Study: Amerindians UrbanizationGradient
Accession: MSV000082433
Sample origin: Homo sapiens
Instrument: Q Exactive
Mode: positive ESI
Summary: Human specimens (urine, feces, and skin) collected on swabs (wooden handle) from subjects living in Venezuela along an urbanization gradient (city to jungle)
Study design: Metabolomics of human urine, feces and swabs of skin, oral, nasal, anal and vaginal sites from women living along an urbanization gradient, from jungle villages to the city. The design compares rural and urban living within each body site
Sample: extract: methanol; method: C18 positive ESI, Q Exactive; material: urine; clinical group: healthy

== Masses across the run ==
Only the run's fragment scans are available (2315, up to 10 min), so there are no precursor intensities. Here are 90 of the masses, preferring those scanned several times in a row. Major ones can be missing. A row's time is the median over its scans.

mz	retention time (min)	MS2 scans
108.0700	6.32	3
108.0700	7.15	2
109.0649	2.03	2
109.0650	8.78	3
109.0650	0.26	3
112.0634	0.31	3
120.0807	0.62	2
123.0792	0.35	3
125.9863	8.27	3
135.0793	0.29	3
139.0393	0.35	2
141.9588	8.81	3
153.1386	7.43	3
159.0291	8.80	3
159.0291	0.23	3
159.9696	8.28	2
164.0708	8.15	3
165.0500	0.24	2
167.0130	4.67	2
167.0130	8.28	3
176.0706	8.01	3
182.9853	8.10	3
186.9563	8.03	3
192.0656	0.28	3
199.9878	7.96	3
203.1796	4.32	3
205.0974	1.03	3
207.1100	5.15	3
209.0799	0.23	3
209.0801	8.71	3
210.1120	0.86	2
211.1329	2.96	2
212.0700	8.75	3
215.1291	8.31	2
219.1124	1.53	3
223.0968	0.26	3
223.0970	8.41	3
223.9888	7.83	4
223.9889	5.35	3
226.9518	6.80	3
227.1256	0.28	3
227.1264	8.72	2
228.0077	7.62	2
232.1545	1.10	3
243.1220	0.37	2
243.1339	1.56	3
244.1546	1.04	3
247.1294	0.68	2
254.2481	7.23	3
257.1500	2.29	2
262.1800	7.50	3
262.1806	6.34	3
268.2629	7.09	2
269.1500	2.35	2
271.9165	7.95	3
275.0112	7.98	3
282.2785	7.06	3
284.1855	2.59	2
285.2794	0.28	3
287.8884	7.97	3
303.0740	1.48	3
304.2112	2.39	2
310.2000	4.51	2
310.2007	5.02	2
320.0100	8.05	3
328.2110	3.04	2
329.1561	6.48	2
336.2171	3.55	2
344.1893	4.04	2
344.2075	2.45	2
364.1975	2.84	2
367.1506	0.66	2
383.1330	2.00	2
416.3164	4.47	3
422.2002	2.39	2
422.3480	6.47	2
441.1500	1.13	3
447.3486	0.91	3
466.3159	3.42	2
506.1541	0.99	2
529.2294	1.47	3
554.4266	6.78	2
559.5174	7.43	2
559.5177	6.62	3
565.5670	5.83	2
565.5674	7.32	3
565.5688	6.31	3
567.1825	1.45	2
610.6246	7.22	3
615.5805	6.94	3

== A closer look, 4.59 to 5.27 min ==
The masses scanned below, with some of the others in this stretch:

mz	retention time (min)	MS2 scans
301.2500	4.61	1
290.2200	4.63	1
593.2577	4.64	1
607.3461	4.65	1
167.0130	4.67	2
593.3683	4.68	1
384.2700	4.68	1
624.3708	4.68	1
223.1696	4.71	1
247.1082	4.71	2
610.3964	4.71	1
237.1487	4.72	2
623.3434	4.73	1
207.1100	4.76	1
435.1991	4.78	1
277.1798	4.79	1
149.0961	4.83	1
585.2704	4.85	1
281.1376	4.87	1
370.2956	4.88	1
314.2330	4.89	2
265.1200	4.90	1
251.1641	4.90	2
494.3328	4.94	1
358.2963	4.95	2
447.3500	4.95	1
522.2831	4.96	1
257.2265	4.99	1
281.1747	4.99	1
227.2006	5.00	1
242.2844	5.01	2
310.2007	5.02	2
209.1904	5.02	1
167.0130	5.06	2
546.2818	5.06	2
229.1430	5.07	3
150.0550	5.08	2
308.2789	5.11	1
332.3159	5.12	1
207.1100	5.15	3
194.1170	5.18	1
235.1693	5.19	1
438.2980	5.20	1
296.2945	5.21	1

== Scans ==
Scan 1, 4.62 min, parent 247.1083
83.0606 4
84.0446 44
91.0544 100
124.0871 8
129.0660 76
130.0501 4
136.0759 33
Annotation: Level 2: Antineoplaston A10 | C13H14N2O3 | [M+H]+ | O=C1CCC(NC(=O)Cc2ccccc2)C(=O)N1. Compound class: Organic acids and derivatives / Carboxylic acids and derivatives.
Peaks: 83.0606 = C4H7N2+; 84.0446 = C4H6NO+; 91.0544 = C7H7+ benzyl/tropylium; 129.0660 = C5H9N2O2+ (piece *NC1CCC(=O)NC1=O); 136.0759 = C8H10NO+ (piece *NC(=O)Cc1ccccc1)

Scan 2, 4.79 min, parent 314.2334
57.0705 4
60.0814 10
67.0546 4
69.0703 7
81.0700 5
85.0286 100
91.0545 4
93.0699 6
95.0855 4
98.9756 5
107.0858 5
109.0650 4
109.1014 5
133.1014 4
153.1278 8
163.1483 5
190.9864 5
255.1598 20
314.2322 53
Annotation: acylcarnitine; CAR 10:1; C17H31NO4; [M+H]+.
Peaks: 60.0814 = C3H10N+; 69.0703 = C5H9+; 81.0700 = C6H9+; 85.0286 = C4H5O2+; 93.0699 = C7H9+; 95.0855 = C7H11+; 107.0858 = C8H11+; 109.1014 = C8H13+; 133.1014 = C10H13+; 153.1278 = C10H17O+; 163.1483 = C12H19+; 255.1598 = C14H23O4+ (C3H9N lost); 314.2322 = C17H32NO4+ (precursor)

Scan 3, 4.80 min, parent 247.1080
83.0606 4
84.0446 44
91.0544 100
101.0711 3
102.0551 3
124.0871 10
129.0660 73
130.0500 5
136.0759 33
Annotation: [M+H]+ of Antineoplaston A10 (C13H14N2O3); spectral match. O=C1CCC(NC(=O)Cc2ccccc2)C(=O)N1. Compound class: Carboxylic acids and derivatives.
Peaks: 83.0606 = C4H7N2+; 84.0446 = C4H6NO+; 91.0544 = C7H7+ benzyl/tropylium; 101.0711 = C4H9N2O+; 129.0660 = C5H9N2O2+ (piece *NC1CCC(=O)NC1=O); 136.0759 = C8H10NO+ (piece *NC(=O)Cc1ccccc1)

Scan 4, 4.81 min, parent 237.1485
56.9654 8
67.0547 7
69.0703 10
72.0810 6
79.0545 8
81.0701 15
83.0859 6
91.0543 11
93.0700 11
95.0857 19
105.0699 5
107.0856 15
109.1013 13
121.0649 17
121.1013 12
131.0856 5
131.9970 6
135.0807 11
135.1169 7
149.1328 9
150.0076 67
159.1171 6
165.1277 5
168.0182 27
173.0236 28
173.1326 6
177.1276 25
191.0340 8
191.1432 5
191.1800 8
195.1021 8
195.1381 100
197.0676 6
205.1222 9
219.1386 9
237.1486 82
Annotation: The ion is C14H21O3+. Confidence 1.00.
Peaks: 67.0547 = C5H7+; 69.0703 = C5H9+; 79.0545 = C6H7+; 81.0701 = C6H9+; 83.0859 = C6H11+; 91.0543 = C7H7+; 93.0700 = C7H9+; 95.0857 = C7H11+; 105.0699 = C8H9+; 107.0856 = C8H11+; 109.1013 = C8H13+; 121.0649 = C8H9O+; 121.1013 = C9H13+; 131.0856 = C10H11+; 135.0807 = C9H11O+; 135.1169 = C10H15+; 149.1328 = C11H17+ (C3H4O3 lost); 159.1171 = C12H15+ (C2H6O3 lost); 165.1277 = C11H17O+ (C3H4O2 lost); 173.1326 = C13H17+ (CH2O2 + H2O lost); 177.1276 = C12H17O+ (C2H4O2 lost); 191.1432 = C13H19O+ (CH2O2 lost); 195.1021 = C11H15O3+ (C3H6 lost); 195.1381 = C12H19O2+ (C2H2O lost); 205.1222 = C13H17O2+ (CH4O lost); 219.1386 = C14H19O2+ (H2O lost); 237.1486 = C14H21O3+ (precursor)

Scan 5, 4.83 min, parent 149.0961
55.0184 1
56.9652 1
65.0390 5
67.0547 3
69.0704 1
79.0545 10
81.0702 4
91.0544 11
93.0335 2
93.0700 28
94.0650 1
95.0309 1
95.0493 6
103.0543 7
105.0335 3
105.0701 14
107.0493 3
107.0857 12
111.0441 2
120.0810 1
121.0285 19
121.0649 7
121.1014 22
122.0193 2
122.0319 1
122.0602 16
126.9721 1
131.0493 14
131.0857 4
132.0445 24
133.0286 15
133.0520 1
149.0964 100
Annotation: The ion is C10H13O+. Possibly formed in the source. Confidence 1.00.
Peaks: 55.0184 = C3H3O+ (C7H10 lost); 65.0390 = C5H5+ (C5H8O lost); 67.0547 = C5H7+ (C5H6O lost); 79.0545 = C6H7+ (C4H6O lost); 81.0702 = C6H9+ (C4H4O lost); 91.0544 = C7H7+ (C3H6O lost); 93.0335 = C6H5O+ (C4H8 lost); 93.0700 = C7H9+ (C3H4O lost); 95.0493 = C6H7O+ (C4H6 lost); 103.0543 = C8H7+ (C2H6O lost); 105.0335 = C7H5O+ (C3H8 lost); 105.0701 = C8H9+ (C2H4O lost); 107.0493 = C7H7O+ (C3H6 lost); 107.0857 = C8H11+ (C2H2O lost); 121.0649 = C8H9O+ (C2H4 lost); 121.1014 = C9H13+ (CO lost); 131.0857 = C10H11+ (H2O lost); 149.0964 = C10H13O+ (precursor)

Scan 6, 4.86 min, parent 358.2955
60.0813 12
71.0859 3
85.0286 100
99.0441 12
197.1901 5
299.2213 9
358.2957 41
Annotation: CAR 13:0, C20H39NO4, [M+H]+; acylcarnitine by its class-specific fragments.
Peaks: 60.0813 = C3H10N+; 85.0286 = C4H5O2+; 99.0441 = C5H7O2+; 197.1901 = C13H25O+; 299.2213 = C17H31O4+ (C3H9N lost); 358.2957 = C20H40NO4+ (precursor)

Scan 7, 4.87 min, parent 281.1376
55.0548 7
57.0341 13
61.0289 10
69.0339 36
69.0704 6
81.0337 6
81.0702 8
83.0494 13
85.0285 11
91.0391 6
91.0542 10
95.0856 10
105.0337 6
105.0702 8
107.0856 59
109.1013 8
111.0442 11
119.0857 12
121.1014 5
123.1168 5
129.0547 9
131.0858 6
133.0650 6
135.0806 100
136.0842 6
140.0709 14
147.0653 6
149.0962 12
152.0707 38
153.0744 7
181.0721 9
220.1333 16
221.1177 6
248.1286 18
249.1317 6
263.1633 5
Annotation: The ion is C15H21O5+. Confidence 1.00.
Peaks: 55.0548 = C4H7+; 57.0341 = C3H5O+; 61.0289 = C2H5O2+; 69.0339 = C4H5O+; 69.0704 = C5H9+; 81.0337 = C5H5O+; 81.0702 = C6H9+; 83.0494 = C5H7O+; 85.0285 = C4H5O2+; 91.0391 = C3H7O3+; 91.0542 = C7H7+; 95.0856 = C7H11+; 105.0337 = C7H5O+; 105.0702 = C8H9+; 107.0856 = C8H11+; 109.1013 = C8H13+; 111.0442 = C6H7O2+; 119.0857 = C9H11+; 121.1014 = C9H13+; 123.1168 = C9H15+; 129.0547 = C6H9O3+; 131.0858 = C10H11+; 133.0650 = C9H9O+; 135.0806 = C9H11O+; 147.0653 = C6H11O4+; 149.0962 = C10H13O+; 221.1177 = C13H17O3+ (C2H4O2 lost)
Chance of each structure for C15H22O6 [M+H-H2O]+: Cc1ccc(C2OC(CO)C(O)C(C(O)CO)O2)cc1C: 27%; Cc1ccc(C2OCC(O)C(C(O)C(O)CO)O2)cc1C: 9%; Cc1ccc(C2OCC(O)C(C(O)C(O)CO)O2)c(C)c1: 7%; not listed: 57%

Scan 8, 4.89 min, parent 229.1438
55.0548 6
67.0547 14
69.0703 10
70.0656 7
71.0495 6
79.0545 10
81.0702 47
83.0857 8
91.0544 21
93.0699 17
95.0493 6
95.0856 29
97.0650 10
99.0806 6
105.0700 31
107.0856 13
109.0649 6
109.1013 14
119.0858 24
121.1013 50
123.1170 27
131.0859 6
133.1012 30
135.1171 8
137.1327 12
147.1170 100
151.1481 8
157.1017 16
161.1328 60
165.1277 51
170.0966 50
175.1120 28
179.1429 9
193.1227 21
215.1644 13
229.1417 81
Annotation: [M+H]+ of C12H20O4. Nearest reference: FA 12:2;O2; the fit is partial. (fatty acid).
Peaks: 55.0548 = C4H7+; 67.0547 = C5H7+; 69.0703 = C5H9+; 71.0495 = C4H7O+; 79.0545 = C6H7+; 81.0702 = C6H9+; 83.0857 = C6H11+; 91.0544 = C7H7+; 93.0699 = C7H9+; 95.0493 = C6H7O+; 95.0856 = C7H11+; 97.0650 = C6H9O+; 99.0806 = C6H11O+; 105.0700 = C8H9+; 107.0856 = C8H11+; 109.0649 = C7H9O+; 109.1013 = C8H13+; 119.0858 = C9H11+; 121.1013 = C9H13+; 123.1170 = C9H15+; 131.0859 = C10H11+; 133.1012 = C10H13+; 137.1327 = C10H17+ (C2H4O4 lost); 147.1170 = C11H15+; 157.1017 = C12H13+; 165.1277 = C11H17O+ (CH2O2 + H2O lost); 175.1120 = C12H15O+ (3 H2O lost); 193.1227 = C12H17O2+ (2 H2O lost); 229.1417 = C12H21O4+ (precursor)

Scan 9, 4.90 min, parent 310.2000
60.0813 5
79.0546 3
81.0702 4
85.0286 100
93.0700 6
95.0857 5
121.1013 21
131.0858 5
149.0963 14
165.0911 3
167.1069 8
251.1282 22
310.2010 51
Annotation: Lipid: CAR 10:3 (C17H27NO4, [M+H]+).
Peaks: 60.0813 = C3H10N+; 85.0286 = C4H5O2+; 93.0700 = C7H9+; 95.0857 = C7H11+; 121.1013 = C9H13+; 131.0858 = C10H11+; 149.0963 = C10H13O+; 167.1069 = C10H15O2+; 251.1282 = C14H19O4+ (C3H9N lost); 310.2010 = C17H28NO4+ (precursor)

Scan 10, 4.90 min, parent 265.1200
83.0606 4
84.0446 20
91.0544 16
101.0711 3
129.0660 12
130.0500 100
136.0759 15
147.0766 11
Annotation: Phenylacetylglutamine, C13H16N2O4, [M+H]+, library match (level 2). SMILES NC(=O)CCC(NC(=O)Cc1ccccc1)C(=O)O No standard was run, so an isomer is possible.
Peaks: 83.0606 = C4H7N2+; 84.0446 = C4H6NO+; 91.0544 = C7H7+ benzyl/tropylium; 101.0711 = C4H9N2O+; 129.0660 = C5H9N2O2+; 130.0500 = C5H8NO3+ (piece *C(CCC(N)=O)C(=O)O); 136.0759 = C8H10NO+ (piece *NC(=O)Cc1ccccc1); 147.0766 = C5H11N2O3+ (piece *NC(CCC(N)=O)C(=O)O)

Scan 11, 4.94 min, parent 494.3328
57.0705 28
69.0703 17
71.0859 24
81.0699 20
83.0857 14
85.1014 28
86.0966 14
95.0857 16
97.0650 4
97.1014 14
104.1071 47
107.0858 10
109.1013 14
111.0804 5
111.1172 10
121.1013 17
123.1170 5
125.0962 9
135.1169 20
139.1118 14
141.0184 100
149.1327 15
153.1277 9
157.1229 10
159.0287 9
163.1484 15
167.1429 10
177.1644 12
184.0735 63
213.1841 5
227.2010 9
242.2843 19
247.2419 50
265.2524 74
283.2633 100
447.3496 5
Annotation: By mass alone: 163.1484 C12H19+, 157.1229 C9H17O2+, 153.1277 C10H17O+, 149.1327 C11H17+, 139.1118 C9H15O+, 135.1169 C10H15+, 125.0962 C8H13O+, 123.1170 C9H15+, 121.1013 C9H13+, 111.1172 C8H15+, 109.1013 C8H13+, 107.0858 C8H11+, 104.1071 C5H14NO+, 97.1014 C7H13+, 95.0857 C7H11+, 86.0966 C5H12N+, 85.1014 C6H13+, 83.0857 C6H11+, 81.0699 C6H9+, 71.0859 C5H11+, 69.0703 C5H9+, 57.0705 C4H9+. Commonly read as 104.1071 (choline), though other structures fit.

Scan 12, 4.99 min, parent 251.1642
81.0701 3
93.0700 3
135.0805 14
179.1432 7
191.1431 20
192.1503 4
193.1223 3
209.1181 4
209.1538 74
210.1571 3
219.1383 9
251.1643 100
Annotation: The ion is C15H23O3+. Possibly formed in the source. Confidence 0.99.
Peaks: 135.0805 = C9H11O+; 179.1432 = C12H19O+ (C3H4O2 lost); 191.1431 = C13H19O+ (C2H4O2 lost); 193.1223 = C12H17O2+ (C3H6O lost); 209.1181 = C12H17O3+ (C3H6 lost); 209.1538 = C13H21O2+ (C2H2O lost); 219.1383 = C14H19O2+ (CH4O lost); 251.1643 = C15H23O3+ (precursor)

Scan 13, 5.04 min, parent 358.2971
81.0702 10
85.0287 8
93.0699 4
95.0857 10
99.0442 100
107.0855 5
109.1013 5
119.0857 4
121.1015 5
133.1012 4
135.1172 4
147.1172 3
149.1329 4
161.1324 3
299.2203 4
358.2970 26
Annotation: By mass alone: 121.1015 C9H13+, 109.1013 C8H13+, 107.0855 C8H11+, 99.0442 C5H7O2+, 95.0857 C7H11+, 85.0287 C4H5O2+, 81.0702 C6H9+. Ranked ion formulas (unconfirmed): C20H40NO4+ 0.40. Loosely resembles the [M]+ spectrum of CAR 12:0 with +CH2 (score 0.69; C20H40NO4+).

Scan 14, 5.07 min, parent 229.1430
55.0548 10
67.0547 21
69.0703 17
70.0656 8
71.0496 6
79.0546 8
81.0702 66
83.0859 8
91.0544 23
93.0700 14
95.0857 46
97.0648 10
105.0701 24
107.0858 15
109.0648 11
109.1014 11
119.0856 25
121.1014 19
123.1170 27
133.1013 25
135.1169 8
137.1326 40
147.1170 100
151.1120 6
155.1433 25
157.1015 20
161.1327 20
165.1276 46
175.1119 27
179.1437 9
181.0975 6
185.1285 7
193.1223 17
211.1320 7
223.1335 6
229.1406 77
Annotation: Tentative: FA 12:2;O2 (C12H20O4, [M+H]+). Class: fatty acid.
Peaks: 55.0548 = C4H7+; 67.0547 = C5H7+; 69.0703 = C5H9+; 71.0496 = C4H7O+; 79.0546 = C6H7+; 81.0702 = C6H9+; 83.0859 = C6H11+; 91.0544 = C7H7+; 93.0700 = C7H9+; 95.0857 = C7H11+; 97.0648 = C6H9O+; 105.0701 = C8H9+; 107.0858 = C8H11+; 109.0648 = C7H9O+; 109.1014 = C8H13+; 119.0856 = C9H11+; 121.1014 = C9H13+; 123.1170 = C9H15+; 133.1013 = C10H13+; 137.1326 = C10H17+ (C2H4O4 lost); 147.1170 = C11H15+; 157.1015 = C12H13+; 165.1276 = C11H17O+ (CH2O2 + H2O lost); 175.1119 = C12H15O+ (3 H2O lost); 193.1223 = C12H17O2+ (2 H2O lost)

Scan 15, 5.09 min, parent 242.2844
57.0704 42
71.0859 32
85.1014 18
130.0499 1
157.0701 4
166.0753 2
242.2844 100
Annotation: The ion is C16H36N+. Confidence 1.00. Likely class: Organonitrogen compounds.
Peaks: 57.0704 = C4H9+; 71.0859 = C5H11+; 85.1014 = C6H13+; 242.2844 = C16H36N+ (precursor)

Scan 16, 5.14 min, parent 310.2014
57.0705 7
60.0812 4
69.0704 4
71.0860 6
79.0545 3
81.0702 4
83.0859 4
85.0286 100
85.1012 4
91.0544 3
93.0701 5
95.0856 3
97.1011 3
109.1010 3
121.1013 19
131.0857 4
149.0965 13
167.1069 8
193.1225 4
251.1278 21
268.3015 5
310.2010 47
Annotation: Fragments are those of a acylcarnitine. Mass fits CAR 10:3, C17H27NO4, as [M+H]+. The chain is known only by its carbons and double bonds.
Peaks: 57.0705 = C4H9+; 71.0860 = C5H11+; 81.0702 = C6H9+; 85.0286 = C4H5O2+; 93.0701 = C7H9+; 121.1013 = C9H13+; 131.0857 = C10H11+; 149.0965 = C10H13O+; 167.1069 = C10H15O2+; 193.1225 = C12H17O2+; 251.1278 = C14H19O4+ (C3H9N lost); 310.2010 = C17H28NO4+ (precursor)

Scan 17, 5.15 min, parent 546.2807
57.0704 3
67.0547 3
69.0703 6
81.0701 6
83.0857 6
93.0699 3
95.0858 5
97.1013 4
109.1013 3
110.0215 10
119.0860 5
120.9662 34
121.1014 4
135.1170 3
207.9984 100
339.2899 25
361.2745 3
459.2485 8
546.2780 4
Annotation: Probably LPS 18:1, C24H46NO9P, as [M+Na]+. Confidence 0.90.
Peaks: 69.0703 = C5H9+; 81.0701 = C6H9+; 83.0857 = C6H11+; 95.0858 = C7H11+; 110.0215 = C3H5NNaO2+; 119.0860 = C9H11+; 207.9984 = C3H8NNaO6P+; 339.2899 = C21H39O3+; 459.2485 = C21H41NaO7P+ (C3H5NO2 lost); 546.2780 = C24H46NNaO9P+ (precursor)

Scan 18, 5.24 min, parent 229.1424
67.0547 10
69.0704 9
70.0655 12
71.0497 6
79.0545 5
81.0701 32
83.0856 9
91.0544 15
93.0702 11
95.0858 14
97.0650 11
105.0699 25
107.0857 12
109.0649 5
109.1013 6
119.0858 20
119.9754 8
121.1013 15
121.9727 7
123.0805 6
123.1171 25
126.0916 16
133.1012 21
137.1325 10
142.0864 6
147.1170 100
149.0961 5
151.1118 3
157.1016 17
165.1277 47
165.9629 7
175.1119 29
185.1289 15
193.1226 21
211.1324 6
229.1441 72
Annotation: Losses from the precursor: 3 H2O to 175.1119. By mass alone: 165.1277 C11H17O+, 137.1325 C10H17+, 123.1171 C9H15+, 123.0805 C8H11O+, 121.1013 C9H13+, 109.1013 C8H13+, 109.0649 C7H9O+, 107.0857 C8H11+, 97.0650 C6H9O+, 95.0858 C7H11+, 93.0702 C7H9+, 83.0856 C6H11+, 81.0701 C6H9+, 79.0545 C6H7+, 71.0497 C4H7O+, 70.0655 C4H8N+, 69.0704 C5H9+, 67.0547 C5H7+.

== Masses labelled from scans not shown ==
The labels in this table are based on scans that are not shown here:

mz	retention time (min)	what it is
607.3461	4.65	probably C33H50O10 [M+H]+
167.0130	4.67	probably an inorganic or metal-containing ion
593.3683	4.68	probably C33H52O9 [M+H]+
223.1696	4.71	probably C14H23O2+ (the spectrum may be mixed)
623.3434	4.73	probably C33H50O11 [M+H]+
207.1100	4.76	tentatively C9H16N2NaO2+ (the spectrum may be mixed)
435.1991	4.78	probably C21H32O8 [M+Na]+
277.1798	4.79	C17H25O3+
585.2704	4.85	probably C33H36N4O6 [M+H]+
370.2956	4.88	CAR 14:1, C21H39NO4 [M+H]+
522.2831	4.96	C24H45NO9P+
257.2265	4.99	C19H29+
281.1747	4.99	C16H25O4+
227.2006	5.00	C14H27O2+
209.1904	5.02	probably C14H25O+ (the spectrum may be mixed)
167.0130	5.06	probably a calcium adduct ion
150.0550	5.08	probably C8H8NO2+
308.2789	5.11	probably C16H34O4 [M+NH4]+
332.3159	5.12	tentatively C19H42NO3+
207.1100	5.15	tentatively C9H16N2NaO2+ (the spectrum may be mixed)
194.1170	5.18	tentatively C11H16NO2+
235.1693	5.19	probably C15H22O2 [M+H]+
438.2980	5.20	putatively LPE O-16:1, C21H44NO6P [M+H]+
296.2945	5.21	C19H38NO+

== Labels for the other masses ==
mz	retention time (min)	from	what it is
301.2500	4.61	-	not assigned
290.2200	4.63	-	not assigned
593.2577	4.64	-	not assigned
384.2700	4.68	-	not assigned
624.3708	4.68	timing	probably [M+NH4]+ of the molecule that gives 607.3461 (C33H50O10)
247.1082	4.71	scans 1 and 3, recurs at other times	putatively Antineoplaston A10, C13H14N2O3 [M+H]+ (perhaps background, or a peak's tail)
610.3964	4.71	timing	probably [M+NH4]+ of the molecule that gives 593.3683 (C33H52O9)
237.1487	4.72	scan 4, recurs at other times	C14H21O3+ (perhaps background, or a peak's tail)
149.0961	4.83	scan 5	C10H13O+
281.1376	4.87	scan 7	C15H21O5+
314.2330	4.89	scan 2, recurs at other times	CAR 10:1, C17H31NO4 [M+H]+ (perhaps background, or a peak's tail)
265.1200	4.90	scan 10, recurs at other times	putatively Phenylacetylglutamine, C13H16N2O4 [M+H]+ (perhaps background, or a peak's tail)
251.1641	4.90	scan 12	C15H23O3+
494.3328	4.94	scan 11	not assigned
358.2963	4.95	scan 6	CAR 13:0, C20H39NO4 [M+H]+
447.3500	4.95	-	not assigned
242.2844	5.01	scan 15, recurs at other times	C16H36N+ (perhaps background, or a peak's tail)
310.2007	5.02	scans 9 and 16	CAR 10:3, C17H27NO4 [M+H]+
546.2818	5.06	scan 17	likely LPS 18:1, C24H46NO9P [M+Na]+
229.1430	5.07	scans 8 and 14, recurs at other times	tentatively FA 12:2;O2 or an isomer, C12H20O4 [M+H]+ (perhaps background, or a peak's tail)

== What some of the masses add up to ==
- At 4.65 min, 2 masses probably come from one molecule, C33H50O10: 607.3461 [M+H]+ and 624.3708 [M+NH4]+.
- At 4.68 min, 2 masses probably come from one molecule, C33H52O9: 593.3683 [M+H]+ and 610.3964 [M+NH4]+.